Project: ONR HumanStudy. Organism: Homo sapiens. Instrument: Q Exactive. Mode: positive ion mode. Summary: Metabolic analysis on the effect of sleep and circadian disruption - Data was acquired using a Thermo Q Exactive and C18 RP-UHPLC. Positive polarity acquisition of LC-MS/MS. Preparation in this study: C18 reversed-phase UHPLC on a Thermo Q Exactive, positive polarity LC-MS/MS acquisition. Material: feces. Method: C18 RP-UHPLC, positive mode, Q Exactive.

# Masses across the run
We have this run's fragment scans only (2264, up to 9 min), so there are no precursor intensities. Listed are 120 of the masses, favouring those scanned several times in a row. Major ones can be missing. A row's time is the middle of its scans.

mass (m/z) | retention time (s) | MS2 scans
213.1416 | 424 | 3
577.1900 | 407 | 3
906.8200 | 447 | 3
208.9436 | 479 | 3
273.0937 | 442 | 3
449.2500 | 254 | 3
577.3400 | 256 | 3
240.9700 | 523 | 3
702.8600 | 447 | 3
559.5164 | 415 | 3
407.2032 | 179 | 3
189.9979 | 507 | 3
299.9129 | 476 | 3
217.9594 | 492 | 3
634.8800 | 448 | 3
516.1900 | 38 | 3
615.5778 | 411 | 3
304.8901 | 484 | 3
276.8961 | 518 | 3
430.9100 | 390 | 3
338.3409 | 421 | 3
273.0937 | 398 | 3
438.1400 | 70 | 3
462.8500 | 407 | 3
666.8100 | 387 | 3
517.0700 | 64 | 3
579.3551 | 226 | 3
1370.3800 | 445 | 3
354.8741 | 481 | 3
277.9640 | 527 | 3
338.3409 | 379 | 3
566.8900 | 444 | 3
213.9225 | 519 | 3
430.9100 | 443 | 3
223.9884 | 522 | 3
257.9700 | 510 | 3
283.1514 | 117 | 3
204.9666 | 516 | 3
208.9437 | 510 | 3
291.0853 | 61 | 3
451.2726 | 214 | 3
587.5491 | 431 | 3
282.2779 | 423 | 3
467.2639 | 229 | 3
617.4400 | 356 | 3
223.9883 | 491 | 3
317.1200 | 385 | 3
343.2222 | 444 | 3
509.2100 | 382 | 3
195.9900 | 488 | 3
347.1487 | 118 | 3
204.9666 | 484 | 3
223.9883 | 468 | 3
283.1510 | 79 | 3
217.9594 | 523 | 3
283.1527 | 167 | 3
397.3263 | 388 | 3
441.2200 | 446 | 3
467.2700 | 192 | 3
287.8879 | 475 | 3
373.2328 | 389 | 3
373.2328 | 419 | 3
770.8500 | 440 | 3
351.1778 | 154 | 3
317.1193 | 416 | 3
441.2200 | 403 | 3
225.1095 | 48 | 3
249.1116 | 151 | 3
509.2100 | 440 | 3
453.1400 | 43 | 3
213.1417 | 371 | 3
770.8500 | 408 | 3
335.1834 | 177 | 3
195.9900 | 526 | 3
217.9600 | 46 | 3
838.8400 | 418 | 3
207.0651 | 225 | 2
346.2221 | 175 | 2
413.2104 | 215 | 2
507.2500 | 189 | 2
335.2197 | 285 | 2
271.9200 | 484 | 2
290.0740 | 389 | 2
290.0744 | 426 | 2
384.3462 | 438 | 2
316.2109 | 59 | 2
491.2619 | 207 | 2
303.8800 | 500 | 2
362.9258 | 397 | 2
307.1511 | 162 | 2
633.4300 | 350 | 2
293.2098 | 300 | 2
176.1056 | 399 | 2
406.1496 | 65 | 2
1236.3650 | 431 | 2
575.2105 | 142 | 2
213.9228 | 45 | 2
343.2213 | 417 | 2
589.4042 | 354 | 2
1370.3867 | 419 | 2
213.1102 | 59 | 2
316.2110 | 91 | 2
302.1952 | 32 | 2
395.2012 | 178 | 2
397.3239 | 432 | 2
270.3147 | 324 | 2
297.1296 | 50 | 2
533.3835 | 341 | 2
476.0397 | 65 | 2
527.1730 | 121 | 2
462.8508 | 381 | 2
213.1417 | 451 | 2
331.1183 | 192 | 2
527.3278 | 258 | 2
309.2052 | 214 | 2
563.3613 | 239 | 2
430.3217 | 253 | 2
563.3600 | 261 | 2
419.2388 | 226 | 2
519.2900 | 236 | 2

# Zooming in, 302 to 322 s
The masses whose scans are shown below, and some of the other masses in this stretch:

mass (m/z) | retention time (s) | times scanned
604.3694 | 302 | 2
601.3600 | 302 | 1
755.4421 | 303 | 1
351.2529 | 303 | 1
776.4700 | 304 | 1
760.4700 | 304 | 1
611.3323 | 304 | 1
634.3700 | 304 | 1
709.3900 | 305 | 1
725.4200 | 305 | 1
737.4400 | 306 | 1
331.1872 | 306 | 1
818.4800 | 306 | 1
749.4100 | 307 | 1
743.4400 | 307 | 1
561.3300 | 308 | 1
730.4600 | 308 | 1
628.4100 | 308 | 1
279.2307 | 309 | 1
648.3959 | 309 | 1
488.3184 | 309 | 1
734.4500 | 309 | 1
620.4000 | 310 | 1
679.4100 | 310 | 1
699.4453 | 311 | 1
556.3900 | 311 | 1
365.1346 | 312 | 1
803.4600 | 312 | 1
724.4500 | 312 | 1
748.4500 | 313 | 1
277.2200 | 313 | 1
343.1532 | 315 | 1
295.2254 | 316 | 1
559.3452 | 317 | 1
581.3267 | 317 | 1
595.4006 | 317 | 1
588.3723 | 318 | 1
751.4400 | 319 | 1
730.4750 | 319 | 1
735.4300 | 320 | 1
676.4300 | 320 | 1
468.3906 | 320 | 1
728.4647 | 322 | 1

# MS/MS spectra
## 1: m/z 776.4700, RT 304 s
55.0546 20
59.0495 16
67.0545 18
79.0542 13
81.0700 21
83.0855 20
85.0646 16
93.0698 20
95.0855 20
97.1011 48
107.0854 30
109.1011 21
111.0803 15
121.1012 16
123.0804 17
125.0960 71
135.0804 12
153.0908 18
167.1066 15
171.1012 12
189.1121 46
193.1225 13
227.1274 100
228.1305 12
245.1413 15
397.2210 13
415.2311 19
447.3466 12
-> Best ion formula, uncertain: C39H70NO14+. A better scan would help confirm this. Confidence 0.64.
Fragment ions:
- 447.3466 C28H47O4+
- 415.2311 C21H35O8+
- 397.2210 C21H33O7+
- 227.1274 C12H19O4+
- 193.1225 C12H17O2+
- 189.1121 C9H17O4+
- 171.1012 C9H15O3+
- 167.1066 C10H15O2+
- 153.0908 C9H13O2+
- 135.0804 C9H11O+
- 121.1012 C9H13+
- 111.0803 C7H11O+
- 109.1011 C8H13+
- 107.0854 C8H11+
- 97.1011 C7H13+
- 95.0855 C7H11+
- 93.0698 C7H9+
- 85.0646 C5H9O+
- 83.0855 C6H11+
- 81.0700 C6H9+
- 79.0542 C6H7+
- 67.0545 C5H7+
- 59.0495 C3H7O+
- 55.0546 C4H7+

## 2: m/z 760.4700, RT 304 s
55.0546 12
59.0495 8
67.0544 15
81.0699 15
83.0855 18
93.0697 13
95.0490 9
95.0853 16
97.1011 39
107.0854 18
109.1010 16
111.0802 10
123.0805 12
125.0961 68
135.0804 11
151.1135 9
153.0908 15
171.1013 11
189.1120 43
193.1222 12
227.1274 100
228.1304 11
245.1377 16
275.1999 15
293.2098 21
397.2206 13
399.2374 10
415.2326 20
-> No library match. Formula: undetermined. Fragments with one fitting formula: 97.1011 C7H13+, 83.0855 C6H11+, 67.0544 C5H7+, 59.0495 C3H7O+, 55.0546 C4H7+.

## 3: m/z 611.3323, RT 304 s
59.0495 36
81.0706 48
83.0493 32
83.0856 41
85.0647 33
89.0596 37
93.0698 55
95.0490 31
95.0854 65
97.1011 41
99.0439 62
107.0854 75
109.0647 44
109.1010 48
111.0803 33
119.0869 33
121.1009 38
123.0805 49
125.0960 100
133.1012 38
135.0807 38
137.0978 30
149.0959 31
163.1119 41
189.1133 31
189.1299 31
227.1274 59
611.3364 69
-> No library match. Formula: undetermined. Fragments with one fitting formula: 97.1011 C7H13+, 89.0596 C4H9O2+, 83.0856 C6H11+, 81.0706 C6H9+, 59.0495 C3H7O+. Possible markers: 89.0596 (polyethylene glycol unit).

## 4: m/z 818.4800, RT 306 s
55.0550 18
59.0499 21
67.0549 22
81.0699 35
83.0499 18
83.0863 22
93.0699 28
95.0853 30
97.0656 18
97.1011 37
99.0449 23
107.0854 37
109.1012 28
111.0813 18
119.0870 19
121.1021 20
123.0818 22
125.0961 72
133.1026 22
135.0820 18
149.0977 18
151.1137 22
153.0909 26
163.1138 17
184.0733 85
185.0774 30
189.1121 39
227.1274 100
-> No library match. Formula: undetermined. Fragments with one fitting formula: 121.1021 C9H13+, 97.1011 C7H13+, 83.0863 C6H11+, 67.0549 C5H7+, 59.0499 C3H7O+, 55.0550 C4H7+.

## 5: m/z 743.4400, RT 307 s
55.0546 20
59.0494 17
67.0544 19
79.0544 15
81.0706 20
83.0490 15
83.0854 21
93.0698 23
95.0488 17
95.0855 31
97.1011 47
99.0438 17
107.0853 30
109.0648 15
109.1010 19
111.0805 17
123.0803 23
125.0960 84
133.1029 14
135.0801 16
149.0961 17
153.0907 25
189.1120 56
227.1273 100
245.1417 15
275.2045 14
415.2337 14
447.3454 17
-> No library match. Formula: undetermined. Fragments with one fitting formula: 97.1011 C7H13+, 83.0854 C6H11+, 81.0706 C6H9+, 67.0544 C5H7+, 59.0494 C3H7O+, 55.0546 C4H7+.

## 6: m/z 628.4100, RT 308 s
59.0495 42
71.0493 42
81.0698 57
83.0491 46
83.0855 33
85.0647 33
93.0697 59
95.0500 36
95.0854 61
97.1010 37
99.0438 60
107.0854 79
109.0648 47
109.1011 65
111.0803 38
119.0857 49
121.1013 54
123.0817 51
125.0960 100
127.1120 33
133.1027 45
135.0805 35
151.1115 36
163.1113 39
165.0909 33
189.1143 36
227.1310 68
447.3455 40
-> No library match. Formula: undetermined. Fragments with one fitting formula: 121.1013 C9H13+, 119.0857 C9H11+, 97.1010 C7H13+, 83.0855 C6H11+, 59.0495 C3H7O+.

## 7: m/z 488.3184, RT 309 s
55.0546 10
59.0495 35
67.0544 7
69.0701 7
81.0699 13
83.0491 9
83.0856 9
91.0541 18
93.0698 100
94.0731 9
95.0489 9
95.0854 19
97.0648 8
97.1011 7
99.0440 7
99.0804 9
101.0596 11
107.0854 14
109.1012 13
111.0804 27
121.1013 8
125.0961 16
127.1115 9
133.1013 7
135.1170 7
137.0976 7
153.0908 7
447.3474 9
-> Ion C25H46NO8+; neutral C25H42O8, RDBE 5; structure open.
Fragment ions:
- 153.0908 C9H13O2+
- 137.0976 C9H13O+
- 135.1170 C10H15+
- 133.1013 C10H13+
- 127.1115 C8H15O+
- 121.1013 C9H13+
- 111.0804 C7H11O+
- 109.1012 C8H13+
- 107.0854 C8H11+
- 101.0596 C5H9O2+
- 99.0804 C6H11O+
- 99.0440 C5H7O2+
- 97.1011 C7H13+
- 97.0648 C6H9O+
- 95.0854 C7H11+
- 95.0489 C6H7O+
- 93.0698 C7H9+
- 91.0541 C7H7+
- 83.0856 C6H11+
- 83.0491 C5H7O+
- 81.0699 C6H9+
- 69.0701 C5H9+
- 67.0544 C5H7+
- 59.0495 C3H7O+
- 55.0546 C4H7+

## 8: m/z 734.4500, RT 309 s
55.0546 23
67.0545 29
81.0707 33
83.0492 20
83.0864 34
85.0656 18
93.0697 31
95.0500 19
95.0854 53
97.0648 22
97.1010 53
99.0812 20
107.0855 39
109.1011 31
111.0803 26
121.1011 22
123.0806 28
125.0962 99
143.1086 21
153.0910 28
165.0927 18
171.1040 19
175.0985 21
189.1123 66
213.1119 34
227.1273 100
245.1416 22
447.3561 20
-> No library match. Formula: undetermined. Fragments with one fitting formula: 97.1010 C7H13+, 83.0864 C6H11+, 81.0707 C6H9+, 67.0545 C5H7+, 55.0546 C4H7+.

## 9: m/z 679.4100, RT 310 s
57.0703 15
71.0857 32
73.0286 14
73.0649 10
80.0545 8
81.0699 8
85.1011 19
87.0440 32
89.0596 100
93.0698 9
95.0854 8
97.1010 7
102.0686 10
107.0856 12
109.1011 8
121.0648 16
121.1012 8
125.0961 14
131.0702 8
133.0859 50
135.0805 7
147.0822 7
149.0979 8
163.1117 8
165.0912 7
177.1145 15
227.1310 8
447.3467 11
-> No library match. Formula: undetermined. Fragments with one fitting formula: 97.1010 C7H13+, 89.0596 C4H9O2+, 87.0440 C4H7O2+, 85.1011 C6H13+, 73.0286 C3H5O2+, 71.0857 C5H11+, 57.0703 C4H9+. Possible markers: 89.0596 (polyethylene glycol unit).

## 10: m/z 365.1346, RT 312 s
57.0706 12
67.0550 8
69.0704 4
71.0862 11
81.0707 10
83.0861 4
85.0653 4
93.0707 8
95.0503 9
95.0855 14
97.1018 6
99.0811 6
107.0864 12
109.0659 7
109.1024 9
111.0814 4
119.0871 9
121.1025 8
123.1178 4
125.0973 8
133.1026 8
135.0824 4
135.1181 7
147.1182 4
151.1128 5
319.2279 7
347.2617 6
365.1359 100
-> Best ion formula, uncertain: C20H22NaO5+. Confidence 0.75.
Fragment ions:
- 365.1359 precursor
- 151.1128 C10H15O+
- 147.1182 C11H15+
- 135.1181 C10H15+
- 133.1026 C10H13+
- 123.1178 C9H15+
- 121.1025 C9H13+
- 119.0871 C9H11+
- 111.0814 C7H11O+
- 109.1024 C8H13+
- 109.0659 C7H9O+
- 107.0864 C8H11+
- 99.0811 C6H11O+
- 97.1018 C7H13+
- 95.0855 C7H11+
- 95.0503 C6H7O+
- 93.0707 C7H9+
- 85.0653 C5H9O+
- 83.0861 C6H11+
- 81.0707 C6H9+
- 71.0862 C5H11+
- 69.0704 C5H9+
- 67.0550 C5H7+
- 57.0706 C4H9+

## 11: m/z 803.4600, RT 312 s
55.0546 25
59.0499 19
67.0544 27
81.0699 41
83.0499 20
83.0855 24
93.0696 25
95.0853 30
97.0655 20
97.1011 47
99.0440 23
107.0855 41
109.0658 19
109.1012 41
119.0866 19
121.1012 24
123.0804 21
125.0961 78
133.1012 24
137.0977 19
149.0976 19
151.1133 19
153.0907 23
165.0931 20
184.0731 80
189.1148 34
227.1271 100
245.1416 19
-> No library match. Formula: undetermined. Fragments with one fitting formula: 151.1133 C10H15O+, 137.0977 C9H13O+, 97.1011 C7H13+, 83.0855 C6H11+, 67.0544 C5H7+, 59.0499 C3H7O+, 55.0546 C4H7+.

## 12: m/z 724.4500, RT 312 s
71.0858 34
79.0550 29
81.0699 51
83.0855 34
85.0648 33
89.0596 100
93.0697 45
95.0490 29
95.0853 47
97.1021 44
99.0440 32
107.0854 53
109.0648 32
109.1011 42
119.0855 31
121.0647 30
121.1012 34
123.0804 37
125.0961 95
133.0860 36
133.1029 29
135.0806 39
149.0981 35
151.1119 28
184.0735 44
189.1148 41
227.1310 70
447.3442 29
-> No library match. Formula: undetermined. Fragments with one fitting formula: 97.1021 C7H13+, 89.0596 C4H9O2+, 83.0855 C6H11+, 79.0550 C6H7+, 71.0858 C5H11+. Possible markers: 89.0596 (polyethylene glycol unit).

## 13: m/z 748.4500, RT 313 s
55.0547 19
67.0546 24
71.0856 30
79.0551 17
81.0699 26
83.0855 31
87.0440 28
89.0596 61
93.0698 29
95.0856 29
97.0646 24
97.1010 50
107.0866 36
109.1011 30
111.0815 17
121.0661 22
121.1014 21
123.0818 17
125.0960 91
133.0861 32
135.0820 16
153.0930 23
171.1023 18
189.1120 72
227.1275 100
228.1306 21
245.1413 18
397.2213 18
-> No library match. Formula: undetermined. Fragments with one fitting formula: 121.1014 C9H13+, 107.0866 C8H11+, 97.1010 C7H13+, 89.0596 C4H9O2+, 87.0440 C4H7O2+, 83.0855 C6H11+, 79.0551 C6H7+, 71.0856 C5H11+, 67.0546 C5H7+, 55.0547 C4H7+. Possible markers: 89.0596 (polyethylene glycol unit).

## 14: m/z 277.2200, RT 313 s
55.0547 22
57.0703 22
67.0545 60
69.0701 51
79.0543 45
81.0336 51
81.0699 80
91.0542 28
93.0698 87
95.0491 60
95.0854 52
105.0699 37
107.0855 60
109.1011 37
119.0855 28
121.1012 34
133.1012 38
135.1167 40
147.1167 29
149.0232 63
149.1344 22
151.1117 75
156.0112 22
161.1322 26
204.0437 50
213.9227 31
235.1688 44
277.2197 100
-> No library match. Formula candidates: C12H29N4O3+, score 0.11. Fragments with one fitting formula: 69.0701 C5H9+, 67.0545 C5H7+, 57.0703 C4H9+, 55.0547 C4H7+.

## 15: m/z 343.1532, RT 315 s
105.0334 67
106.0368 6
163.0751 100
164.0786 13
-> [M+H]+ of C20H22O5; best candidate, uncertain: Di(propylene glycol) dibenzoate, CC(COCC(C)OC(=O)c1ccccc1)OC(=O)c1ccccc1. Confidence 0.61.
Fragment ions:
- 163.0751 C10H11O2+
- 105.0334 C7H5O+
Structure candidates for C20H22O5 [M+H]+, most likely first:
- Di(propylene glycol) dibenzoate, CC(COCC(C)OC(=O)c1ccccc1)OC(=O)c1ccccc1 0.61
- 2-(2-benzoyloxypropoxy)propyl benzoate, CC(COC(=O)c1ccccc1)OCC(C)OC(=O)c1ccccc1 0.11
- 3-(3-benzoyloxypropoxy)propyl benzoate, O=C(OCCCOCCCOC(=O)c1ccccc1)c1ccccc1 0.10
- 2-(1-benzoyloxypropan-2-yloxy)propyl benzoate, CC(COC(=O)c1ccccc1)OC(C)COC(=O)c1ccccc1 0.09
- something else 0.09

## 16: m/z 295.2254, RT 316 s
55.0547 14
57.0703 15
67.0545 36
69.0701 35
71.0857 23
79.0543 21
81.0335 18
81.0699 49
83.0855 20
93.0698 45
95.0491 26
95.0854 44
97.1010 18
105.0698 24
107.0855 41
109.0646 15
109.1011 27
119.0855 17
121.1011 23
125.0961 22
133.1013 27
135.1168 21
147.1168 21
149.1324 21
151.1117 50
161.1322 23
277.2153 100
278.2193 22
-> C18H31O3+; most likely C18H30O3 as [M+H]+. No structure assigned. Confidence 0.99. Likely class: Fatty Acyls.
Fragment ions:
- 277.2153 C18H29O2+ (loss of H2O)
- 161.1322 C12H17+
- 151.1117 C10H15O+
- 149.1324 C11H17+
- 147.1168 C11H15+
- 135.1168 C10H15+
- 133.1013 C10H13+
- 121.1011 C9H13+
- 119.0855 C9H11+
- 109.1011 C8H13+
- 109.0646 C7H9O+
- 107.0855 C8H11+
- 105.0698 C8H9+
- 97.1010 C7H13+
- 95.0854 C7H11+
- 95.0491 C6H7O+
- 93.0698 C7H9+
- 83.0855 C6H11+
- 81.0699 C6H9+
- 81.0335 C5H5O+
- 79.0543 C6H7+
- 71.0857 C5H11+
- 69.0701 C5H9+
- 67.0545 C5H7+
- 57.0703 C4H9+
- 55.0547 C4H7+

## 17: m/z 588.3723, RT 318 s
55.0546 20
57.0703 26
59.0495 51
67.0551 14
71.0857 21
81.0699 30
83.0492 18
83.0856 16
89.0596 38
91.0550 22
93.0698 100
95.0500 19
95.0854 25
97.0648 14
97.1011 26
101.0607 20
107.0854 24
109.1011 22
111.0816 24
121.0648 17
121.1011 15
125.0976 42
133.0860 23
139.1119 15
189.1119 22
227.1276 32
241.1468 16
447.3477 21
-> C30H54NO10+; most likely C30H50O10 as [M+NH4]+. No structure assigned. A better scan would help confirm this. Confidence 0.81.
Fragment ions:
- 447.3477 C28H47O4+
- 227.1276 C12H19O4+
- 189.1119 C9H17O4+
- 139.1119 C9H15O+
- 133.0860 C6H13O3+
- 121.1011 C9H13+
- 121.0648 C8H9O+
- 111.0816 C7H11O+
- 109.1011 C8H13+
- 107.0854 C8H11+
- 101.0607 C5H9O2+
- 97.1011 C7H13+
- 97.0648 C6H9O+
- 95.0854 C7H11+
- 95.0500 C6H7O+
- 93.0698 C7H9+
- 91.0550 C7H7+
- 89.0596 C4H9O2+
- 83.0856 C6H11+
- 83.0492 C5H7O+
- 81.0699 C6H9+
- 71.0857 C5H11+
- 67.0551 C5H7+
- 59.0495 C3H7O+
- 57.0703 C4H9+
- 55.0546 C4H7+

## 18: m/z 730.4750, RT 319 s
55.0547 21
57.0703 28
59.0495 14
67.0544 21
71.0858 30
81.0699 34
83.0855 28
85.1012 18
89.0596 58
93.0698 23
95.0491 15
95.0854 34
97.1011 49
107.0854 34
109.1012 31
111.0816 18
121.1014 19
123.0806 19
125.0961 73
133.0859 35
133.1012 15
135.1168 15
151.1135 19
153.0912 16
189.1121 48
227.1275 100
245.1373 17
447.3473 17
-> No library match. Formula candidates: C38H68NO12+, score 0.09. Fragments with one fitting formula: 121.1014 C9H13+, 97.1011 C7H13+, 89.0596 C4H9O2+, 85.1012 C6H13+, 83.0855 C6H11+, 71.0858 C5H11+, 67.0544 C5H7+, 59.0495 C3H7O+, 57.0703 C4H9+, 55.0547 C4H7+. Possible markers: 89.0596 (polyethylene glycol unit).

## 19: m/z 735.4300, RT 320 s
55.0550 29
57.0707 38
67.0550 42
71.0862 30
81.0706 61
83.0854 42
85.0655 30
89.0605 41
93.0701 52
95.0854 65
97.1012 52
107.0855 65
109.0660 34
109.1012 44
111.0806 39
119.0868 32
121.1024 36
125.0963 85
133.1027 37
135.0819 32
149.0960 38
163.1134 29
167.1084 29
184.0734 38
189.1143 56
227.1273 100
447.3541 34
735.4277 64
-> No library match. Formula: undetermined. Fragments with one fitting formula: 121.1024 C9H13+, 109.0660 C7H9O+, 97.1012 C7H13+, 93.0701 C7H9+, 89.0605 C4H9O2+, 83.0854 C6H11+, 81.0706 C6H9+, 71.0862 C5H11+, 67.0550 C5H7+, 57.0707 C4H9+, 55.0550 C4H7+. Possible markers: 89.0605 (polyethylene glycol unit).

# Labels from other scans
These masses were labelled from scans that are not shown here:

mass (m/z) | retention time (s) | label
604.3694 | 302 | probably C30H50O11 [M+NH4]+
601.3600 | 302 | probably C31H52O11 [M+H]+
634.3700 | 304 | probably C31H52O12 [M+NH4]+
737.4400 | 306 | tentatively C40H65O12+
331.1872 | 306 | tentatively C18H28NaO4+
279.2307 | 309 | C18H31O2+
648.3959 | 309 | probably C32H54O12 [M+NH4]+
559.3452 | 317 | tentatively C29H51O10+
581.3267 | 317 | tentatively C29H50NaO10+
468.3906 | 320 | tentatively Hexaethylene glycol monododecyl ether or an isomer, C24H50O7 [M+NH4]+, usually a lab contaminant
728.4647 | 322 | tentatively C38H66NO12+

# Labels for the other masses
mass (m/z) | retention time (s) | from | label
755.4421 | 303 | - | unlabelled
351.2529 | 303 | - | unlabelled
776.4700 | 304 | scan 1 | tentatively C39H70NO14+
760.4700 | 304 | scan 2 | unlabelled
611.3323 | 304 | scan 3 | unlabelled
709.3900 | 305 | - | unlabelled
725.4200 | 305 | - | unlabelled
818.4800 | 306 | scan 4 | unlabelled
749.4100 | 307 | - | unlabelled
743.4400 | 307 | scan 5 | unlabelled
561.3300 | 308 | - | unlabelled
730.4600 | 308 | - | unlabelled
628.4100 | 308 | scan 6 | unlabelled
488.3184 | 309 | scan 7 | C25H46NO8+
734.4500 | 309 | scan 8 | unlabelled
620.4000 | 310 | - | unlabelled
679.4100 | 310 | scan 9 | unlabelled
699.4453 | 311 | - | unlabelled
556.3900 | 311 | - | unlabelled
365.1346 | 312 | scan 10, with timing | probably [M+Na]+ of the molecule that gives 343.1532 (tentatively Di(propylene glycol) dibenzoate), usually a lab contaminant
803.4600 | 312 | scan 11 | unlabelled
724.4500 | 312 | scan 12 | unlabelled
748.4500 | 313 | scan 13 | unlabelled
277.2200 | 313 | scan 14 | unlabelled
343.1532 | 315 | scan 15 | tentatively Di(propylene glycol) dibenzoate, C20H22O5 [M+H]+, usually a lab contaminant
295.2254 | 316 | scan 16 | probably C18H30O3 [M+H]+
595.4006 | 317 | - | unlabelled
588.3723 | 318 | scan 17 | probably C30H50O10 [M+NH4]+
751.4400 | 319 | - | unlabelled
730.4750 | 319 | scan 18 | unlabelled
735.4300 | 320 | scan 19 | unlabelled
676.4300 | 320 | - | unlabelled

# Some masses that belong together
- At 315 s, 2 masses probably come from one molecule, tentatively Di(propylene glycol) dibenzoate (C20H22O5), usually a lab contaminant: 343.1532 [M+H]+ and 365.1346 [M+Na]+.